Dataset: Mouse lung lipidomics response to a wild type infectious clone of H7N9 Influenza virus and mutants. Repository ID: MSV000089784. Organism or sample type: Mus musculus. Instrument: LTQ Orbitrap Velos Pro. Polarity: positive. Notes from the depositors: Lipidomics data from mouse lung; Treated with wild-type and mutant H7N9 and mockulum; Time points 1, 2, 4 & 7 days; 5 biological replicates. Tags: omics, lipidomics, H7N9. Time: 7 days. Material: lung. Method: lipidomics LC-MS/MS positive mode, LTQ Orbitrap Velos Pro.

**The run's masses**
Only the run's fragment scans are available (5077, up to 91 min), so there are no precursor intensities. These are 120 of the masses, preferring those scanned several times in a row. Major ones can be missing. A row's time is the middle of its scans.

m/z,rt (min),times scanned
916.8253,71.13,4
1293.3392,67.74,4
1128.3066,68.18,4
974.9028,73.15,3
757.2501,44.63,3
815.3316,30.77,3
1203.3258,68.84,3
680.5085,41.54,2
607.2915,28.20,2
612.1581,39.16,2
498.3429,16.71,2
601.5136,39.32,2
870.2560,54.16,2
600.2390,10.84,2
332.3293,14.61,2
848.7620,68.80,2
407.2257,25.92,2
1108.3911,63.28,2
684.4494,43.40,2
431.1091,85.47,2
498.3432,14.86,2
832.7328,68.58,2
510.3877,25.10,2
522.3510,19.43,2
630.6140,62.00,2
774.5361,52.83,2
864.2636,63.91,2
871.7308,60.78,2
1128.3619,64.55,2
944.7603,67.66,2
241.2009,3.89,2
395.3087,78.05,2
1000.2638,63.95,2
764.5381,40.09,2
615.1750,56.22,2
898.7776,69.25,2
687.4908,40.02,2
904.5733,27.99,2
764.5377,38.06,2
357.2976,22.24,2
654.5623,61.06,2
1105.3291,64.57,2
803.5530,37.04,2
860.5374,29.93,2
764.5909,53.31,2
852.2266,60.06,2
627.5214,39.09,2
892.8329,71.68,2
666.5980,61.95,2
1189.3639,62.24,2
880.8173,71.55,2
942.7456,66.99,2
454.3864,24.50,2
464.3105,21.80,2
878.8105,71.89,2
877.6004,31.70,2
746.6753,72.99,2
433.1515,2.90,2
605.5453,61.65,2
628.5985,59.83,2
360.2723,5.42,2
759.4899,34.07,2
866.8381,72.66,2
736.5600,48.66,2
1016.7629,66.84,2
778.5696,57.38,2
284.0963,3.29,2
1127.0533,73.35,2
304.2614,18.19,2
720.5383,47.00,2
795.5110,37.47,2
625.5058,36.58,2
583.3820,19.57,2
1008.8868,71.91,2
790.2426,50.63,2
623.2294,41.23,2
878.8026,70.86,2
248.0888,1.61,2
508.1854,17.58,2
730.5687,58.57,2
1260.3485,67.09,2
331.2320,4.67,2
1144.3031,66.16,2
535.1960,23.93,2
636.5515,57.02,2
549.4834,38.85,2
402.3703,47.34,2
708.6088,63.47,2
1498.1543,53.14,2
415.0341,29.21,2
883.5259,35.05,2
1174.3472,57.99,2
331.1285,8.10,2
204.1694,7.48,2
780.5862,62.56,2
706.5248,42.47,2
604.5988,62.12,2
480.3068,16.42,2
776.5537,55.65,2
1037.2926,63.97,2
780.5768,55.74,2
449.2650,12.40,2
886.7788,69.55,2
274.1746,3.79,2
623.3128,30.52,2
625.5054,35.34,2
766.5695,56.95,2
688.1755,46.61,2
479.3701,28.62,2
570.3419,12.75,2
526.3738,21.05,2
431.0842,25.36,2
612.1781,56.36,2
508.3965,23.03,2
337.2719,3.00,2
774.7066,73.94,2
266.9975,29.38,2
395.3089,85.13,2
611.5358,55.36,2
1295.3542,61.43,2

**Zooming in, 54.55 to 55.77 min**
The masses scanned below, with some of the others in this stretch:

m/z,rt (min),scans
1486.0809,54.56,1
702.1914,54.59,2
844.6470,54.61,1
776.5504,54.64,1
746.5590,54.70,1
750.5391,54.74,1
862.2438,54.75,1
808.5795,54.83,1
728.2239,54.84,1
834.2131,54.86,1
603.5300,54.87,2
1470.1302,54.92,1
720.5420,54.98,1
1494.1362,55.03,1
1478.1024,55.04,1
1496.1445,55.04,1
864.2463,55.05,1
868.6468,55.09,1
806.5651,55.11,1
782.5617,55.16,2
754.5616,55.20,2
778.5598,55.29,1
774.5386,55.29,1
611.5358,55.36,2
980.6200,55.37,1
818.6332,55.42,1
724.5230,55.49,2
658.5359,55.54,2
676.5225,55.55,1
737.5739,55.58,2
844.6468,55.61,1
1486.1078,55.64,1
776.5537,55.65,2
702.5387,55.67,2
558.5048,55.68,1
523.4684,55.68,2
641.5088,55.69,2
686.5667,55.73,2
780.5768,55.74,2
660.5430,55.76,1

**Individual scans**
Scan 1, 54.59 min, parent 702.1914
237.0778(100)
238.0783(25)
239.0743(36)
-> No confident formula. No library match.

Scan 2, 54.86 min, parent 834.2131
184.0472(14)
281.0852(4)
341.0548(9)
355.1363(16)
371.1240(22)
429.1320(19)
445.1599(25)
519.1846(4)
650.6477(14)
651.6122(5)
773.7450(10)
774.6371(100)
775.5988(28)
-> Reads as siloxane background ion. This scan alone may not settle the call.

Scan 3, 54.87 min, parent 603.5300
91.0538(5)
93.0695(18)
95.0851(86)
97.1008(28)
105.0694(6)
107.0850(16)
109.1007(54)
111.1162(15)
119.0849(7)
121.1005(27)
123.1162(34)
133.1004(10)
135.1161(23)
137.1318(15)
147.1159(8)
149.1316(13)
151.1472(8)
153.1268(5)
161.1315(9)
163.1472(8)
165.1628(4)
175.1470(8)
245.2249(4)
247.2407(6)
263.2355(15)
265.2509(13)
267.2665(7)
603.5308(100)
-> Ion C39H71O4+, likely [M+H-H2O]+ of C39H72O5; structure open. Class: Glycerolipids.
Peak formulas, by exact mass:
- 603.5308 C39H71O4+ precursor
- 267.2665 C18H35O+
- 265.2509 C18H33O+
- 263.2355 C18H31O+
- 247.2407 C18H31+
- 245.2249 C18H29+
- 175.1470 C13H19+
- 165.1628 C12H21+
- 163.1472 C12H19+
- 161.1315 C12H17+
- 153.1268 C10H17O+
- 151.1472 C11H19+
- 149.1316 C11H17+
- 147.1159 C11H15+
- 137.1318 C10H17+
- 135.1161 C10H15+
- 133.1004 C10H13+
- 123.1162 C9H15+
- 121.1005 C9H13+
- 119.0849 C9H11+
- 111.1162 C8H15+
- 109.1007 C8H13+
- 107.0850 C8H11+
- 105.0694 C8H9+
- 97.1008 C7H13+
- 95.0851 C7H11+
- 93.0695 C7H9+
- 91.0538 C7H7+

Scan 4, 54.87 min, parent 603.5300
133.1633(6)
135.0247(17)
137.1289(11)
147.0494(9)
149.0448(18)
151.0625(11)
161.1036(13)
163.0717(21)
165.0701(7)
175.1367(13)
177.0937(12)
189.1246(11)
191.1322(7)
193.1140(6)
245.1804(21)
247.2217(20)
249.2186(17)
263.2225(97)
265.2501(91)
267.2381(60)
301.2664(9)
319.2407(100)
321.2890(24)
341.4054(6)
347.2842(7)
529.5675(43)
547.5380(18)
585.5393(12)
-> Best ion formula, uncertain: C39H71O4+.

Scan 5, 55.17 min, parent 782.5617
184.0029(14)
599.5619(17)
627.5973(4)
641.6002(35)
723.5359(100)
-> Ion formula C42H82NNaO8P+; adduct and structure open. This scan alone may not settle the call.

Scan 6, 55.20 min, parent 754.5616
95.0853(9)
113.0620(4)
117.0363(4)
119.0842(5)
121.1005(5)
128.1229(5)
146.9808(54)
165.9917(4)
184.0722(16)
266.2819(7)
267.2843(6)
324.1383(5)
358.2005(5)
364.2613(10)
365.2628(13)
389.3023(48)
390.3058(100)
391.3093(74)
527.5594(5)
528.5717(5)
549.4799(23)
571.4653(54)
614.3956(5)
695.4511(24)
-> By mass alone: 121.1005 C9H13+, 95.0853 C7H11+. No confident formula. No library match.

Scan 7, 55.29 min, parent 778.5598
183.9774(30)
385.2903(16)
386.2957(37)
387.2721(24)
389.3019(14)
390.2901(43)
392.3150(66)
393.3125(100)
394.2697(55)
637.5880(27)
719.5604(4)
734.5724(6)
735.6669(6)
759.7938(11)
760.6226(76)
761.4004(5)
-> Best ion formula, uncertain: C45H79NO7P+. What was isolated is the M+2 isotope of that ion.

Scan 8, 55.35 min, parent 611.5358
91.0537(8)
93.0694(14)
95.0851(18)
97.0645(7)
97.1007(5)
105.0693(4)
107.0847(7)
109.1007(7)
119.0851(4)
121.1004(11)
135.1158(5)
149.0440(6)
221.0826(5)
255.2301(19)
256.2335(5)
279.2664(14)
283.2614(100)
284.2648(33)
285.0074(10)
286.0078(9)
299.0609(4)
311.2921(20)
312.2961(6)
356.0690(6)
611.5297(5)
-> By mass alone: 135.1158 C10H15+, 121.1004 C9H13+, 109.1007 C8H13+, 107.0847 C8H11+, 97.0645 C6H9O+, 95.0851 C7H11+, 93.0694 C7H9+, 91.0537 C7H7+. No confident formula. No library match.

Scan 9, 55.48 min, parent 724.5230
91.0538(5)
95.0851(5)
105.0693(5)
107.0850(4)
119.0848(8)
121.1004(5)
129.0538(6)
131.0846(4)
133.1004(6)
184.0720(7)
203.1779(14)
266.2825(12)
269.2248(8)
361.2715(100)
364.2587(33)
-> Ion formula C41H75NO7P+; adduct and structure open. Class: Glycerophospholipids.
Peak formulas, by exact mass:
- 364.2587 C18H39NO4P+
- 361.2715 C23H37O3+
- 269.2248 C20H29+
- 266.2825 C18H36N+
- 203.1779 C15H23+
- 184.0720 C5H15NO4P+
- 133.1004 C10H13+
- 131.0846 C10H11+
- 129.0538 C6H9O3+
- 121.1004 C9H13+
- 119.0848 C9H11+
- 107.0850 C8H11+
- 105.0693 C8H9+
- 95.0851 C7H11+
- 91.0538 C7H7+

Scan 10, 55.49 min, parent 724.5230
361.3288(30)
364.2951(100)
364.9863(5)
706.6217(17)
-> Ion formula C41H75NO7P+; adduct and structure open. Class: Glycerophospholipids. This scan alone may not settle the call.
Peak formulas, by exact mass:
- 364.2951 C19H43NO3P+
- 361.3288 C21H45O4+

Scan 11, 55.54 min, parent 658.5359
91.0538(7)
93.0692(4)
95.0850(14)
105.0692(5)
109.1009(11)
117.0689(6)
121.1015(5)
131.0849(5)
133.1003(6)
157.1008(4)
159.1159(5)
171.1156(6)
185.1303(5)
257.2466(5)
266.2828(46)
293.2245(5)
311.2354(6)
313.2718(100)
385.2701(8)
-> Ion formula C41H72NO5+; adduct and structure open. Class: Glycerolipids.
Peak formulas, by exact mass:
- 385.2701 C25H37O3+
- 313.2718 C19H37O3+
- 311.2354 C22H31O+
- 293.2245 C22H29+
- 266.2828 C18H36N+
- 257.2466 C16H33O2+
- 171.1156 C13H15+
- 159.1159 C12H15+
- 157.1008 C12H13+
- 133.1003 C10H13+
- 131.0849 C10H11+
- 121.1015 C9H13+
- 117.0689 C9H9+
- 109.1009 C8H13+
- 105.0692 C8H9+
- 95.0850 C7H11+
- 93.0692 C7H9+
- 91.0538 C7H7+

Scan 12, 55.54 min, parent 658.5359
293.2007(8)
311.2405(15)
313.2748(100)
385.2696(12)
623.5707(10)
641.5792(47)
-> Ion formula C41H72NO5+; adduct and structure open. Class: Glycerolipids.
Peak formulas, by exact mass:
- 313.2748 C22H35N+•

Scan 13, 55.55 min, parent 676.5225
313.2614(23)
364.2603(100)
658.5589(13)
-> [M+H]+ of PE O-32:1, C37H74NO7P.

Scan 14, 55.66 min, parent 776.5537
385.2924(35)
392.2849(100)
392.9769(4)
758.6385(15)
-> Best ion formula, uncertain: C45H79NO7P+.

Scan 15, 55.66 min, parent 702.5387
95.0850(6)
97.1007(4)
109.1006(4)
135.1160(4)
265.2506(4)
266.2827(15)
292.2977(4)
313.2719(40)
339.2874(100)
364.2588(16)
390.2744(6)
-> Ion formula C39H77NO7P+; adduct and structure open. Class: Glycerophospholipids.
Peak formulas, by exact mass:
- 390.2744 C20H41NO4P+
- 364.2588 C18H39NO4P+
- 339.2874 C21H39O3+
- 313.2719 C19H37O3+
- 292.2977 C20H38N+
- 266.2827 C18H36N+
- 265.2506 C18H33O+
- 135.1160 C10H15+
- 109.1006 C8H13+
- 97.1007 C7H13+
- 95.0850 C7H11+

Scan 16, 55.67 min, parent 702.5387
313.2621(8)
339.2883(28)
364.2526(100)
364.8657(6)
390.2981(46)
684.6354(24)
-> Best ion formula, uncertain: C39H77NO7P+.

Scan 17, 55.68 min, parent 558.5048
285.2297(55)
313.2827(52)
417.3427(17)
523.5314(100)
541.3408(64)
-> Best ion formula, uncertain: C33H68NO5+. This scan alone may not settle the call. Some main peaks are unassigned, so the spectrum may be mixed.

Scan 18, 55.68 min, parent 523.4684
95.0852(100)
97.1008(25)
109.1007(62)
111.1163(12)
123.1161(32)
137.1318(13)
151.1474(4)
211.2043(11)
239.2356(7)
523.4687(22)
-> Ion formula C33H63O4+; adduct and structure open. Class: Glycerolipids.
Peak formulas, by exact mass:
- 523.4687 C33H63O4+ precursor
- 239.2356 C16H31O+
- 211.2043 C14H27O+
- 151.1474 C11H19+
- 137.1318 C10H17+
- 123.1161 C9H15+
- 111.1163 C8H15+
- 109.1007 C8H13+
- 97.1008 C7H13+
- 95.0852 C7H11+

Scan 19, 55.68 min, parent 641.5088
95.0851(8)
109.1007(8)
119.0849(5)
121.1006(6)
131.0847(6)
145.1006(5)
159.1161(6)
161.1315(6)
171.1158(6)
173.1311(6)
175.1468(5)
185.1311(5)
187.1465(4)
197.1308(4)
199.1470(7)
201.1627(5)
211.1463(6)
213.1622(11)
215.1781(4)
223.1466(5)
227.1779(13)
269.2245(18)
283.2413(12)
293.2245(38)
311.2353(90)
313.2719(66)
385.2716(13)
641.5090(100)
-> Best ion formula, uncertain: C41H69O5+.
Peak formulas, by exact mass:
- 641.5090 C41H69O5+ precursor
- 385.2716 C25H37O3+
- 313.2719 C19H37O3+
- 311.2353 C22H31O+
- 293.2245 C22H29+
- 283.2413 C21H31+
- 269.2245 C20H29+
- 227.1779 C17H23+
- 223.1466 C17H19+
- 215.1781 C16H23+
- 213.1622 C16H21+
- 211.1463 C16H19+
- 201.1627 C15H21+
- 199.1470 C15H19+
- 197.1308 C15H17+
- 187.1465 C14H19+
- 185.1311 C14H17+
- 175.1468 C13H19+
- 173.1311 C13H17+
- 171.1158 C13H15+
- 161.1315 C12H17+
- 159.1161 C12H15+
- 145.1006 C11H13+
- 131.0847 C10H11+
- 121.1006 C9H13+
- 119.0849 C9H11+
- 109.1007 C8H13+
- 95.0851 C7H11+

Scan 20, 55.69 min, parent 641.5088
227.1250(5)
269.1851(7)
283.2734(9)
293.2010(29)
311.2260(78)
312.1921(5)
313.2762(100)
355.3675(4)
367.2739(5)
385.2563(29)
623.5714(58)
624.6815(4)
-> Ion formula C41H69O5+; adduct and structure open. This scan alone may not settle the call. Some main peaks are unassigned, so the spectrum may be mixed.

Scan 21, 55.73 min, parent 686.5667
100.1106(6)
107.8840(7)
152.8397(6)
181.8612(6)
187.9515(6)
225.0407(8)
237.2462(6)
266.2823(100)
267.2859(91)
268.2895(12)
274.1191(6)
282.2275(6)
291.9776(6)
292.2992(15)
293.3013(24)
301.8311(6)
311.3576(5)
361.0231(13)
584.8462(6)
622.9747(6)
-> Best ion formula, uncertain: C43H76NO5+. This scan alone may not settle the call.

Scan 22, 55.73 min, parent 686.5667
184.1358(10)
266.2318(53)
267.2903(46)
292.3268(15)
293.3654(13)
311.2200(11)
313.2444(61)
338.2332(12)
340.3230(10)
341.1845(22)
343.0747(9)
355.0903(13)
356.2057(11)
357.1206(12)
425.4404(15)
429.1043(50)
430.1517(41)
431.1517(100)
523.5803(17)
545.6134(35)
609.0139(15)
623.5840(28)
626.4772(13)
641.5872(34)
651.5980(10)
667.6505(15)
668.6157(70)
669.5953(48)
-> Best ion formula, uncertain: C43H76NO5+. Some main peaks are unassigned, so the spectrum may be mixed.

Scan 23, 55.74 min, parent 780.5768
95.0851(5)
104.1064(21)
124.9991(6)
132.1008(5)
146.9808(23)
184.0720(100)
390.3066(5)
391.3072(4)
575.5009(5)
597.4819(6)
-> By mass alone: 104.1064 C5H14NO+, 95.0851 C7H11+. No confident formula. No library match.

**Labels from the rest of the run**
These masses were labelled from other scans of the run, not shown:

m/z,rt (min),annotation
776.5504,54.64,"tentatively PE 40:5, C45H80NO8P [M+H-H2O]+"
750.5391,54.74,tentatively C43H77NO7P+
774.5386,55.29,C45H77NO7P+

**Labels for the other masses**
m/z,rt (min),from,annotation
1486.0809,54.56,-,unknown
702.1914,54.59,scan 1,unknown
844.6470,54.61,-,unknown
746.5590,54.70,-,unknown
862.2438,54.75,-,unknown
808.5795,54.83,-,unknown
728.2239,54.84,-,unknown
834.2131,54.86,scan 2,probably a siloxane background ion
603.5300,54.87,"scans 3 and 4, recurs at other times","probably C39H72O5 [M+H-H2O]+ (perhaps background, or a peak's tail)"
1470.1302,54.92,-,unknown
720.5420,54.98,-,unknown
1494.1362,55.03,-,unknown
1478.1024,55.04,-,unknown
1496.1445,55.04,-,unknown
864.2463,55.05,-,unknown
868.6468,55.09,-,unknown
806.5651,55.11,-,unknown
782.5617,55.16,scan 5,probably C42H82NNaO8P+
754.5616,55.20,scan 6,unknown
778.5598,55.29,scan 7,perhaps an isotope peak of C45H79NO7P+
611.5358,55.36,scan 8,unknown
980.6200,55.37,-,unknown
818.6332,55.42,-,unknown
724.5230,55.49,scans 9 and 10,C41H75NO7P+
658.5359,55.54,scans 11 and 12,C41H72NO5+
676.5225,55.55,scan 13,"PE O-32:1, C37H74NO7P [M+H]+"
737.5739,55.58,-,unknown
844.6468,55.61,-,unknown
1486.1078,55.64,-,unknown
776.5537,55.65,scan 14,tentatively C45H79NO7P+
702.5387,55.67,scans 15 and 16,C39H77NO7P+
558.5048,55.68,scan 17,tentatively C33H68NO5+ (the spectrum may be mixed)
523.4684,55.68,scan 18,C33H63O4+
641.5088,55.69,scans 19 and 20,tentatively C41H69O5+
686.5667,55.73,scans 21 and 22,tentatively C43H76NO5+
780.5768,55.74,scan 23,unknown
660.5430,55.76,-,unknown